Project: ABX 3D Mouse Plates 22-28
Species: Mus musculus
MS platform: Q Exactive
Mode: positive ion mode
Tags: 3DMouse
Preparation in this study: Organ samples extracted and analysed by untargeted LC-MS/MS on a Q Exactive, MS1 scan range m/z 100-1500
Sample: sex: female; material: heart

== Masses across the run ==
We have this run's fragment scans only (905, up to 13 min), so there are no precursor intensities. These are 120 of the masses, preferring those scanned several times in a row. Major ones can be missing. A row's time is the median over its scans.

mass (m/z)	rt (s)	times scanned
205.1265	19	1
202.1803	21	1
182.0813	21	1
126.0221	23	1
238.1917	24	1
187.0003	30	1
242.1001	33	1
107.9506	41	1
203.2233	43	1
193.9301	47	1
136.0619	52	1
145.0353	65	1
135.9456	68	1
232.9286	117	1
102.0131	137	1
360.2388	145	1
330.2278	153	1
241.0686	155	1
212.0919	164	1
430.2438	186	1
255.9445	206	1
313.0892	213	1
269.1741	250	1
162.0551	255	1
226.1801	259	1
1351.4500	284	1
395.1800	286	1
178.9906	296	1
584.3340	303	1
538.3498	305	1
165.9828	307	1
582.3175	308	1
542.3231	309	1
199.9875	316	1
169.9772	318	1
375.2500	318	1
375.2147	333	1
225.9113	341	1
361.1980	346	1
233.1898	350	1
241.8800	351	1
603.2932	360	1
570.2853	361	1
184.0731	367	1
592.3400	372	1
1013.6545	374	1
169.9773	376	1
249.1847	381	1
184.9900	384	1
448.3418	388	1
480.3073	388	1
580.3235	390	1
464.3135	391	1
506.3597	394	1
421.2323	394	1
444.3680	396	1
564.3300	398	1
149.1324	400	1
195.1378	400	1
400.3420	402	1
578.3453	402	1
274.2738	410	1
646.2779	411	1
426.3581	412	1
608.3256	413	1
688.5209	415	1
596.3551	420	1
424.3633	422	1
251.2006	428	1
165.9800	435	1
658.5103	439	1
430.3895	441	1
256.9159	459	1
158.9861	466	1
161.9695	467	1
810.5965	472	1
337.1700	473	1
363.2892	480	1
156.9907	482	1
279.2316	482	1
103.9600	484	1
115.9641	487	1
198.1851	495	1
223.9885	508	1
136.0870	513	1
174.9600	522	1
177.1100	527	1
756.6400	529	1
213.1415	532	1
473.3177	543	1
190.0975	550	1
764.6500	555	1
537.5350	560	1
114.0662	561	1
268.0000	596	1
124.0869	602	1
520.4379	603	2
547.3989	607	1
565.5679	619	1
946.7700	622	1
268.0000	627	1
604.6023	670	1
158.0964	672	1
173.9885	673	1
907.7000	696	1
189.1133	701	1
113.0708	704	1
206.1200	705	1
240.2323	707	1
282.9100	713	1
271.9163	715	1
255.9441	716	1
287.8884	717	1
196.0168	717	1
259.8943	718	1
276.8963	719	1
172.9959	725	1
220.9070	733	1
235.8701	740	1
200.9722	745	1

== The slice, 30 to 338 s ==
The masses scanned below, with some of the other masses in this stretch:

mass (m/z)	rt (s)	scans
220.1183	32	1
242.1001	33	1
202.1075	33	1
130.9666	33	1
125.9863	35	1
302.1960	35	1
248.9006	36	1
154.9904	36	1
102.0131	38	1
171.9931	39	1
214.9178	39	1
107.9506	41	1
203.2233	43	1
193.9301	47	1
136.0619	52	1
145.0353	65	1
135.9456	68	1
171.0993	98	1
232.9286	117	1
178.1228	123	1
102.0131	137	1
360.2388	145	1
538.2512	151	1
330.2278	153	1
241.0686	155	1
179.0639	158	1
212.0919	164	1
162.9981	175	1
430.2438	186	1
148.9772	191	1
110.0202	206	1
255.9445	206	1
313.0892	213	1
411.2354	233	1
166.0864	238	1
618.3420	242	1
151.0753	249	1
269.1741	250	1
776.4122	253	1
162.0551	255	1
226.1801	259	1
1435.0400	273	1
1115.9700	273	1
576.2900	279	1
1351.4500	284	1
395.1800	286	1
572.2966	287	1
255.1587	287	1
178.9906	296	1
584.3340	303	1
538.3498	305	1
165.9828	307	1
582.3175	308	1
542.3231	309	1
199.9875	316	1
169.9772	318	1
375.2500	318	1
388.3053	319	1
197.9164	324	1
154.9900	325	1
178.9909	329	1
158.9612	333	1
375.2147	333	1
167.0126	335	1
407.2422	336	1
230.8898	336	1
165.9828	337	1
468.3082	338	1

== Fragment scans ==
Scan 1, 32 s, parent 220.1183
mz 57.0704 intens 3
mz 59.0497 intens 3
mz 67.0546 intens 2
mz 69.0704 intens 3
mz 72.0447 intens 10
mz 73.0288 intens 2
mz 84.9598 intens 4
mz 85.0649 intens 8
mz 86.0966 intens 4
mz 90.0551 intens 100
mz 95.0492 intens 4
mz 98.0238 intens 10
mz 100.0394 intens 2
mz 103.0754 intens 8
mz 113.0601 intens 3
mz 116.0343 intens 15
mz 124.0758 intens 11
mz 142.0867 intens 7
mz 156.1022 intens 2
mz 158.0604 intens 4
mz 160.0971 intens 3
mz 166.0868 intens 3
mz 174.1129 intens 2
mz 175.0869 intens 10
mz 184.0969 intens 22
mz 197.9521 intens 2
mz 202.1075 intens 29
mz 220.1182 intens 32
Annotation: Putatively pantothenic acid (C9H17NO5, [M+H]+): CC(C)(CO)C(O)C(=O)NCCC(=O)O No standard was run, so an isomer is possible.
Assigned peaks: m/z 220.1182 C9H18NO5+ (precursor); m/z 202.1075 C9H16NO4+; m/z 184.0969 C9H14NO3+; m/z 174.1129 C8H16NO3+; m/z 166.0868 C9H12NO2+; m/z 160.0971 C7H14NO3+ (*CNC(=O)C(O)C(C)(C)CO); m/z 156.1022 C8H14NO2+; m/z 142.0867 C7H12NO2+; m/z 124.0758 C7H10NO+; m/z 116.0343 C4H6NO3+ (*C(=O)NCCC(=O)O); m/z 113.0601 C6H9O2+; m/z 103.0754 C5H11O2+ (*C(O)C(C)(C)CO); m/z 100.0394 C4H6NO2+; m/z 98.0238 C4H4NO2+; m/z 95.0492 C6H7O+; m/z 90.0551 C3H8NO2+; m/z 86.0966 C5H12N+; m/z 85.0649 C5H9O+; m/z 73.0288 C3H5O2+; m/z 72.0447 C3H6NO+; m/z 69.0704 C5H9+; m/z 67.0546 C5H7+; m/z 59.0497 C3H7O+; m/z 57.0704 C4H9+

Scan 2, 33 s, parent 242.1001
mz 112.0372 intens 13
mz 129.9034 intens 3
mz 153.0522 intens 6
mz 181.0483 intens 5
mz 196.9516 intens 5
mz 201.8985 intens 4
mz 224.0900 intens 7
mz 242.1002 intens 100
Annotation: Elutes with scan 1, and the two masses fit one molecule, C9H17NO5, as [M+H]+ there and [M+Na]+ here. [M+Na]+ of C9H17NO5, probably pantothenic acid, CC(C)(CO)C(O)C(=O)NCCC(=O)O. (p = 0.80).
Possible structures for C9H17NO5 [M+Na]+ (probability): pantothenic acid, CC(C)(CO)C(O)C(=O)NCCC(=O)O: 80%; other: 20%
Assigned peaks: m/z 242.1002 C9H17NNaO5+ (precursor); m/z 224.0900 C9H15NNaO4+; m/z 153.0522 C6H10NaO3+; m/z 112.0372 C3H7NNaO2+

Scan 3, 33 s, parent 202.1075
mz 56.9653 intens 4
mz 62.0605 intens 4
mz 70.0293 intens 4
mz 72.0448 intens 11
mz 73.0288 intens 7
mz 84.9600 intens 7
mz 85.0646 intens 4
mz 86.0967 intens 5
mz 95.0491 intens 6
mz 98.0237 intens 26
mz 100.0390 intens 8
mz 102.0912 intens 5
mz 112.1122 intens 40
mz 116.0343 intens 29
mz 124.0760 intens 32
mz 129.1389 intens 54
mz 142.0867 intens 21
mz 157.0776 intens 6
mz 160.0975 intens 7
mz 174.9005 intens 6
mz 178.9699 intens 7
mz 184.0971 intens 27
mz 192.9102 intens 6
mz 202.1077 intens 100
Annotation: Elutes with scan 1, and together they fit one molecule, C9H17NO5, as [M+H]+ there and [M+H-H2O]+ here. [M+H-H2O]+ of C9H17NO5, probably pantothenic acid, CC(C)(CO)C(O)C(=O)NCCC(=O)O. (p = 0.84). Likely class: Organooxygen compounds.
Possible structures for C9H17NO5 [M+H-H2O]+ (probability): pantothenic acid, CC(C)(CO)C(O)C(=O)NCCC(=O)O: 84%; other: 16%
Assigned peaks: m/z 202.1077 C9H16NO4+ (precursor); m/z 184.0971 C9H14NO3+; m/z 160.0975 C7H14NO3+; m/z 142.0867 C7H12NO2+; m/z 124.0760 C7H10NO+; m/z 116.0343 C4H6NO3+ (*C(=O)NCCC(=O)O); m/z 112.1122 C7H14N+; m/z 102.0912 C5H12NO+; m/z 100.0390 C4H6NO2+; m/z 98.0237 C4H4NO2+; m/z 95.0491 C6H7O+; m/z 86.0967 C5H12N+; m/z 85.0646 C5H9O+; m/z 73.0288 C3H5O2+; m/z 72.0448 C3H6NO+; m/z 70.0293 C3H4NO+; m/z 62.0605 C2H8NO+

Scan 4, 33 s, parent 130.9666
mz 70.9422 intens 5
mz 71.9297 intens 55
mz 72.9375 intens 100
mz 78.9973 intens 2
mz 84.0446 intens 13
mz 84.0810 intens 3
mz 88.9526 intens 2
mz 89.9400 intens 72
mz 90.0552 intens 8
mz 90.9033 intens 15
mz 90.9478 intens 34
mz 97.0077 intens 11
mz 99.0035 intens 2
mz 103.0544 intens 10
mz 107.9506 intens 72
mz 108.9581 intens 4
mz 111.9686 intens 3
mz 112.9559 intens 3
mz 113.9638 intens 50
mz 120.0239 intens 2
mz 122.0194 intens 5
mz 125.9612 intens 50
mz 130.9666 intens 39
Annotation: Probably not a sample metabolite as such: iron adduct ion, FeC2H5NO2+. (p = 0.97)

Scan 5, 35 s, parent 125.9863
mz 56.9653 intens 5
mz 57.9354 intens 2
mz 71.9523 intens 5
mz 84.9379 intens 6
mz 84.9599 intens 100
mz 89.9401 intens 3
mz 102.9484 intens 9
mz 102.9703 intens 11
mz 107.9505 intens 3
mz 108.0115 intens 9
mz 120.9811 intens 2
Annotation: Likely inorganic or metal-containing ion. (p = 0.80)

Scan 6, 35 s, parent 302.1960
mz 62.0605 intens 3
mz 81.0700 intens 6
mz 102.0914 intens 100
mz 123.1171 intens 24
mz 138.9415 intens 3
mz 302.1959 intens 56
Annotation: Likely formula C15H27NO5 ([M+H]+, ion C15H28NO5+). (p = 0.86).
Possible structures for C15H27NO5 [M+H]+ (probability): CC1(C)CC(OC(=O)CCC(=O)O)CC(C)(C)N1CCO: 51%; other: 49%
Assigned peaks: m/z 302.1959 C15H28NO5+ (precursor); m/z 123.1171 C9H15+; m/z 102.0914 C5H12NO+; m/z 81.0700 C6H9+

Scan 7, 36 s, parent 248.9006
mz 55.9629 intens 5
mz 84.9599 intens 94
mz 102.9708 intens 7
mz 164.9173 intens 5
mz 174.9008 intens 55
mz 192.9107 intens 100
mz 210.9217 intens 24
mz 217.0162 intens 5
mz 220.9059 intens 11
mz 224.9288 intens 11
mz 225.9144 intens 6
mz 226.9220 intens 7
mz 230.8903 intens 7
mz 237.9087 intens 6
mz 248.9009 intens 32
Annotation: Likely inorganic or metal-containing ion. (p = 0.80)

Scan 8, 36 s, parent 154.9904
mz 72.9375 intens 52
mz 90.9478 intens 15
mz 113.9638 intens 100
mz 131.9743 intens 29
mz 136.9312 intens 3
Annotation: Likely inorganic or metal-containing ion. (p = 0.80)

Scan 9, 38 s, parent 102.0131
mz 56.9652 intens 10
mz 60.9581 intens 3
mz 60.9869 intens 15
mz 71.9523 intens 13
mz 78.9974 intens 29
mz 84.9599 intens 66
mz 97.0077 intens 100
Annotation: Likely inorganic or metal-containing ion. (p = 0.80)

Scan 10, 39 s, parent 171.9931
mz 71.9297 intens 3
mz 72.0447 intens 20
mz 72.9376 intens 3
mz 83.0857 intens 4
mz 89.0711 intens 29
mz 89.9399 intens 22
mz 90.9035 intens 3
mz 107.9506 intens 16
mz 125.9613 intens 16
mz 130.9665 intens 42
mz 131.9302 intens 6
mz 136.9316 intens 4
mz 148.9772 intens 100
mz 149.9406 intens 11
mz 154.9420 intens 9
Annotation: Likely inorganic or metal-containing ion. (p = 0.80)

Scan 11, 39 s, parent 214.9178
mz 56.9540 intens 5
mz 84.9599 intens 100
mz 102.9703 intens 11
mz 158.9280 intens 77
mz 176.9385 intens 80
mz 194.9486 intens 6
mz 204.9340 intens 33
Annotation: Likely inorganic or metal-containing ion. (p = 0.80)

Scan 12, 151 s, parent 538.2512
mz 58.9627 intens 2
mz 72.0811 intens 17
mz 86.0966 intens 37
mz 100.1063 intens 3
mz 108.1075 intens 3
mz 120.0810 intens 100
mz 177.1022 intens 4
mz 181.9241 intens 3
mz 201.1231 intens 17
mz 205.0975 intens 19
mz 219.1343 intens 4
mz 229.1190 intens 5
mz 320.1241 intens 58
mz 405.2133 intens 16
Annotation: Likely formula C24H35N5O9 ([M+H]+, ion C24H36N5O9+). (p = 0.99). Likely class: Polypeptides.
Assigned peaks: m/z 320.1241 C15H18N3O5+; m/z 229.1190 C10H17N2O4+; m/z 205.0975 C11H13N2O2+; m/z 201.1231 C9H17N2O3+; m/z 120.0810 C8H10N+; m/z 86.0966 C5H12N+; m/z 72.0811 C4H10N+

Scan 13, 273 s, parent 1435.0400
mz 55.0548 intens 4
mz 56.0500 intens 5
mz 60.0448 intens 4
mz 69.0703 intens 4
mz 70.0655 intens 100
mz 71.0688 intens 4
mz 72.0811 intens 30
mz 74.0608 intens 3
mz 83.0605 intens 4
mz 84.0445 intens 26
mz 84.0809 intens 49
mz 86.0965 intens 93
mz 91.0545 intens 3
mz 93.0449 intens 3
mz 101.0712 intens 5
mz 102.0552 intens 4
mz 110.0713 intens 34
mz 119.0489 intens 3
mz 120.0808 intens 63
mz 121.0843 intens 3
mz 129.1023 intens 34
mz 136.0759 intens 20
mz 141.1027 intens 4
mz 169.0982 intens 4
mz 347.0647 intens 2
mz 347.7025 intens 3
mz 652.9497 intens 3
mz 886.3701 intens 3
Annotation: By mass alone: 136.0759 C8H10NO+, 129.1023 C6H13N2O+, 120.0808 C8H10N+, 110.0713 C5H8N3+, 86.0965 C5H12N+, 84.0809 C5H10N+, 84.0445 C4H6NO+, 72.0811 C4H10N+, 70.0655 C4H8N+, 56.0500 C3H6N+. Commonly read as 136.0759 (tyrosine immonium), 120.0808 (phenylalanine immonium), 110.0713 (histidine immonium), though other structures fit.

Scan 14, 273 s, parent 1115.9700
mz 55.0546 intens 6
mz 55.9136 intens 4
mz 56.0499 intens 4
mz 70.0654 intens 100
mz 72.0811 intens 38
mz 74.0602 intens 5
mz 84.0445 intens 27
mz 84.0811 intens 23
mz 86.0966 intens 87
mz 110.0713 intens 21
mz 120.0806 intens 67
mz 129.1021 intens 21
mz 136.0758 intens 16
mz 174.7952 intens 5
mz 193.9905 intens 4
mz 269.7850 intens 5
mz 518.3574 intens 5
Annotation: By mass alone: 136.0758 C8H10NO+, 129.1021 C6H13N2O+, 120.0806 C8H10N+, 110.0713 C5H8N3+, 86.0966 C5H12N+, 84.0811 C5H10N+, 84.0445 C4H6NO+, 74.0602 C3H8NO+, 72.0811 C4H10N+, 70.0654 C4H8N+, 55.0546 C4H7+. Commonly read as 136.0758 (tyrosine immonium), 120.0806 (phenylalanine immonium), 110.0713 (histidine immonium), though other structures fit.

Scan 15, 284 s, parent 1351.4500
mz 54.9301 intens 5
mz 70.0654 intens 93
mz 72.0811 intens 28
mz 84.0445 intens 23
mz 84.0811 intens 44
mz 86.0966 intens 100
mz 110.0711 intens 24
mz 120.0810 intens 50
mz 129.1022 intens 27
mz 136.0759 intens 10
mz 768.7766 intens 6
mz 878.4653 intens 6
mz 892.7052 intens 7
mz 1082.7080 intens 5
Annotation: By mass alone: 136.0759 C8H10NO+, 129.1022 C6H13N2O+, 120.0810 C8H10N+, 110.0711 C5H8N3+, 86.0966 C5H12N+, 84.0811 C5H10N+, 84.0445 C4H6NO+, 72.0811 C4H10N+, 70.0654 C4H8N+. Commonly read as 120.0810 (phenylalanine immonium), 110.0711 (histidine immonium), 86.0966 (leucine or isoleucine immonium), though other structures fit.

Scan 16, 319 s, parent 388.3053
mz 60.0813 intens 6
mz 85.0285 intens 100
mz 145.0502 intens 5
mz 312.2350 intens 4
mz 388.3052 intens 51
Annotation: Ion formula C21H42NO5+; adduct and structure open. (p = 1.00). Likely class: Fatty Acyls.
Assigned peaks: m/z 388.3052 C21H42NO5+ (precursor); m/z 145.0502 C6H9O4+; m/z 85.0285 C4H5O2+; m/z 60.0813 C3H10N+

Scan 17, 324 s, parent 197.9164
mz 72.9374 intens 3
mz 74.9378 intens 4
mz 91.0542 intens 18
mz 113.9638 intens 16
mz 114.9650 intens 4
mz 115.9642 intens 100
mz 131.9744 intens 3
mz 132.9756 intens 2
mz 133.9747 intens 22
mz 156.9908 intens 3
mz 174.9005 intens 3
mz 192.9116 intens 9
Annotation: Likely inorganic or metal-containing ion. (p = 0.80)

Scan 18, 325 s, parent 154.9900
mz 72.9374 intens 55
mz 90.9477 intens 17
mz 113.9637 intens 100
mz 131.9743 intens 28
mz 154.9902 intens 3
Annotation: Likely inorganic or metal-containing ion. (p = 0.80)

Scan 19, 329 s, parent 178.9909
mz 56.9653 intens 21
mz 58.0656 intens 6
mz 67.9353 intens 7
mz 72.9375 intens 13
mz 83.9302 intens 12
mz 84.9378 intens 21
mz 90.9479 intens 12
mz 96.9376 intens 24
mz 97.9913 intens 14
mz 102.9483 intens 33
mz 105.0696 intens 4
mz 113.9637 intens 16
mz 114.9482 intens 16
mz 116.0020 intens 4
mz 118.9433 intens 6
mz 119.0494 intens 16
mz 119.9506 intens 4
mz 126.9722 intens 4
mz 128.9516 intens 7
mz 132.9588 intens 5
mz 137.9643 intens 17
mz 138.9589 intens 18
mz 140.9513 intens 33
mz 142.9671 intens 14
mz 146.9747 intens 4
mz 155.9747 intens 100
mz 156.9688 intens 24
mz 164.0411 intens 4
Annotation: Likely inorganic or metal-containing ion. (p = 0.80)

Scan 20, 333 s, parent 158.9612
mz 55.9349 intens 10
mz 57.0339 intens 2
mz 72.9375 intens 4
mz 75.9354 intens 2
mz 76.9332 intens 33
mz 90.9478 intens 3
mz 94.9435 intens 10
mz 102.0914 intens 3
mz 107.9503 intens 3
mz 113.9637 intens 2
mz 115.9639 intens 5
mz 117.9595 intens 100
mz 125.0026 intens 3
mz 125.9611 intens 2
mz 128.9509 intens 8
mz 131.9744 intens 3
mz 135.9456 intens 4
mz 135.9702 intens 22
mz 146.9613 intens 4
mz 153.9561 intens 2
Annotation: Likely inorganic or metal-containing ion. (p = 0.80)

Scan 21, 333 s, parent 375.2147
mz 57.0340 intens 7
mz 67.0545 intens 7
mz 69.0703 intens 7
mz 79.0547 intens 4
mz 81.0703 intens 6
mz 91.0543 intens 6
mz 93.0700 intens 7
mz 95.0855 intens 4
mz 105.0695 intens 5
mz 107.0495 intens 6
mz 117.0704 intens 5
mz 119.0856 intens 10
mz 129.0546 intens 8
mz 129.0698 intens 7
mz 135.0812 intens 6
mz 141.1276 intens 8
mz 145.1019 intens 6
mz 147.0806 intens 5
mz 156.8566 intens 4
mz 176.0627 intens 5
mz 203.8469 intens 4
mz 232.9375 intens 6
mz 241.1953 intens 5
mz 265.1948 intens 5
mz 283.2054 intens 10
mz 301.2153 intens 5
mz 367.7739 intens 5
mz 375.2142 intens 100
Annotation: Best ion formula, uncertain: C20H32NaO5+. A better scan would help confirm this. (p = 0.76).
Assigned peaks: m/z 375.2142 C20H32NaO5+ (precursor); m/z 283.2054 C20H27O+; m/z 241.1953 C18H25+; m/z 147.0806 C10H11O+; m/z 145.1019 C11H13+; m/z 141.1276 C9H17O+; m/z 135.0812 C9H11O+; m/z 129.0698 C10H9+; m/z 129.0546 C6H9O3+; m/z 119.0856 C9H11+; m/z 117.0704 C9H9+; m/z 107.0495 C7H7O+; m/z 105.0695 C8H9+; m/z 95.0855 C7H11+; m/z 93.0700 C7H9+; m/z 91.0543 C7H7+; m/z 81.0703 C6H9+; m/z 79.0547 C6H7+; m/z 69.0703 C5H9+; m/z 67.0545 C5H7+; m/z 57.0340 C3H5O+

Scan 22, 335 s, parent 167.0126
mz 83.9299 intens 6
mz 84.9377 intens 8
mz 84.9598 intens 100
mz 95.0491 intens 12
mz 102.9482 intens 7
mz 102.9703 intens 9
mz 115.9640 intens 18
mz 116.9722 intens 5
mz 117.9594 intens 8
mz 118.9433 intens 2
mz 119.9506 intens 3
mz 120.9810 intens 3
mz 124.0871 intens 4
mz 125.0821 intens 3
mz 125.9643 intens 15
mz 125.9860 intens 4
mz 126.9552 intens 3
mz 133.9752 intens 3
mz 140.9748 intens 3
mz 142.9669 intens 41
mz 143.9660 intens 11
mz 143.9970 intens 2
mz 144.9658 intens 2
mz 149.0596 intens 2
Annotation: Likely inorganic or metal-containing ion. (p = 0.80)

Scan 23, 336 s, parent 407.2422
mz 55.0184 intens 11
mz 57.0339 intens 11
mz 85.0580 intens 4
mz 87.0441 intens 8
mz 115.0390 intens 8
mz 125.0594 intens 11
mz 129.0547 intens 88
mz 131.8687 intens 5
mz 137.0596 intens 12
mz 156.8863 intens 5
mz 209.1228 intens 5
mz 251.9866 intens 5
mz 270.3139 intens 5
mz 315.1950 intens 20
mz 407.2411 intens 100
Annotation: Best ion formula, uncertain: C23H35O6+. This ion alone may not settle the call. (p = 0.58).
Assigned peaks: m/z 407.2411 C23H35O6+ (precursor); m/z 315.1950 C20H27O3+; m/z 137.0596 C8H9O2+; m/z 129.0547 C6H9O3+; m/z 125.0594 C7H9O2+; m/z 115.0390 C5H7O3+; m/z 87.0441 C4H7O2+; m/z 57.0339 C3H5O+; m/z 55.0184 C3H3O+

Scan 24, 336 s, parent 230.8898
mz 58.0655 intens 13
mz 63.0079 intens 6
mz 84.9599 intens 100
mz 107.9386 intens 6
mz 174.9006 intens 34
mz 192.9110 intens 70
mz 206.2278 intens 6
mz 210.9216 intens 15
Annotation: Likely inorganic or metal-containing ion. (p = 0.80)

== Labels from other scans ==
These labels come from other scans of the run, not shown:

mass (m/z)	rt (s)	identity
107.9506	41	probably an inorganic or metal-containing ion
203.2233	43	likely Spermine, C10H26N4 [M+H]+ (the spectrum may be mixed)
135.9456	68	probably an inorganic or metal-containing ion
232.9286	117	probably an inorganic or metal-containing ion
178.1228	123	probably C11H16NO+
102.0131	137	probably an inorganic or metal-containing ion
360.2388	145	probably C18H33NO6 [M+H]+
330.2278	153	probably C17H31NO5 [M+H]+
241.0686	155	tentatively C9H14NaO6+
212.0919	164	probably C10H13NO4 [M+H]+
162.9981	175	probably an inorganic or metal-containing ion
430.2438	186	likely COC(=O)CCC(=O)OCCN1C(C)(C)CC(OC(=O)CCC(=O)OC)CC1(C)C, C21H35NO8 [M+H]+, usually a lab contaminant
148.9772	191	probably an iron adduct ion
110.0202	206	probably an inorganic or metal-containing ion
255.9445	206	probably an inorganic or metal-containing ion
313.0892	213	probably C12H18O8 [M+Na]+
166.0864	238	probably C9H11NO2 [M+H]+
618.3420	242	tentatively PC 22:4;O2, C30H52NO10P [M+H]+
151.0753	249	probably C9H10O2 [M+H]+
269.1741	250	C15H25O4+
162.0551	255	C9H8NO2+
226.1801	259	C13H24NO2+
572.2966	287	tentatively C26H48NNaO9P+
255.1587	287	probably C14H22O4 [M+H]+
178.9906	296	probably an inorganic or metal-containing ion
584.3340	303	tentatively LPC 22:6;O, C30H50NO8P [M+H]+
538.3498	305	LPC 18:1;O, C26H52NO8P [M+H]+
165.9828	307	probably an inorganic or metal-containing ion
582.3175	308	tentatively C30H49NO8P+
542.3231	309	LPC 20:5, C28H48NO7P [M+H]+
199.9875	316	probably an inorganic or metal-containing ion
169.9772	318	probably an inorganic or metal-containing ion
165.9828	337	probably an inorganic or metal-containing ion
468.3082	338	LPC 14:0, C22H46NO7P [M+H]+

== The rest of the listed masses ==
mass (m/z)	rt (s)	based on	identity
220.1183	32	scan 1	putatively pantothenic acid, C9H17NO5 [M+H]+
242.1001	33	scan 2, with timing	probably [M+Na]+ of the molecule that gives 220.1183 (putatively pantothenic acid)
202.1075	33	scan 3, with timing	probably [M+H-H2O]+ of the molecule that gives 220.1183 (putatively pantothenic acid)
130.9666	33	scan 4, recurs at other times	probably an iron adduct ion (perhaps background, or a peak's tail)
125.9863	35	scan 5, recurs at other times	probably an inorganic or metal-containing ion (perhaps background, or a peak's tail)
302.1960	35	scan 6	probably C15H27NO5 [M+H]+
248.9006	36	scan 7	probably an inorganic or metal-containing ion
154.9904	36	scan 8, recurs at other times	probably an inorganic or metal-containing ion (perhaps background, or a peak's tail)
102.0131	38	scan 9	probably an inorganic or metal-containing ion
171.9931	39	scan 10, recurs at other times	probably an inorganic or metal-containing ion (perhaps background, or a peak's tail)
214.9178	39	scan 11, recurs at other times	probably an inorganic or metal-containing ion (perhaps background, or a peak's tail)
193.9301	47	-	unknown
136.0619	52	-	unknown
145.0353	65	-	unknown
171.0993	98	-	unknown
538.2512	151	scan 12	probably C24H35N5O9 [M+H]+
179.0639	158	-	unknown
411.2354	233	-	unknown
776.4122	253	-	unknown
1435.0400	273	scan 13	unknown
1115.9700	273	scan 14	unknown
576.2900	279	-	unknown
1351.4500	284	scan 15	unknown
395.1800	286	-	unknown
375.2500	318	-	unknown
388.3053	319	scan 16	C21H42NO5+
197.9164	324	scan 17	probably an inorganic or metal-containing ion
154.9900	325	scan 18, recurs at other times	probably an inorganic or metal-containing ion (perhaps background, or a peak's tail)
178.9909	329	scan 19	probably an inorganic or metal-containing ion
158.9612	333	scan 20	probably an inorganic or metal-containing ion
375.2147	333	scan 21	tentatively C20H32NaO5+
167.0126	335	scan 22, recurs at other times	probably an inorganic or metal-containing ion (perhaps background, or a peak's tail)
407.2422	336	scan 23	tentatively C23H35O6+
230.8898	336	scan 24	probably an inorganic or metal-containing ion

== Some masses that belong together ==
- At 32 s, 3 masses probably come from one molecule, putatively pantothenic acid (C9H17NO5): 220.1183 [M+H]+, 242.1001 [M+Na]+ and 202.1075 [M+H-H2O]+.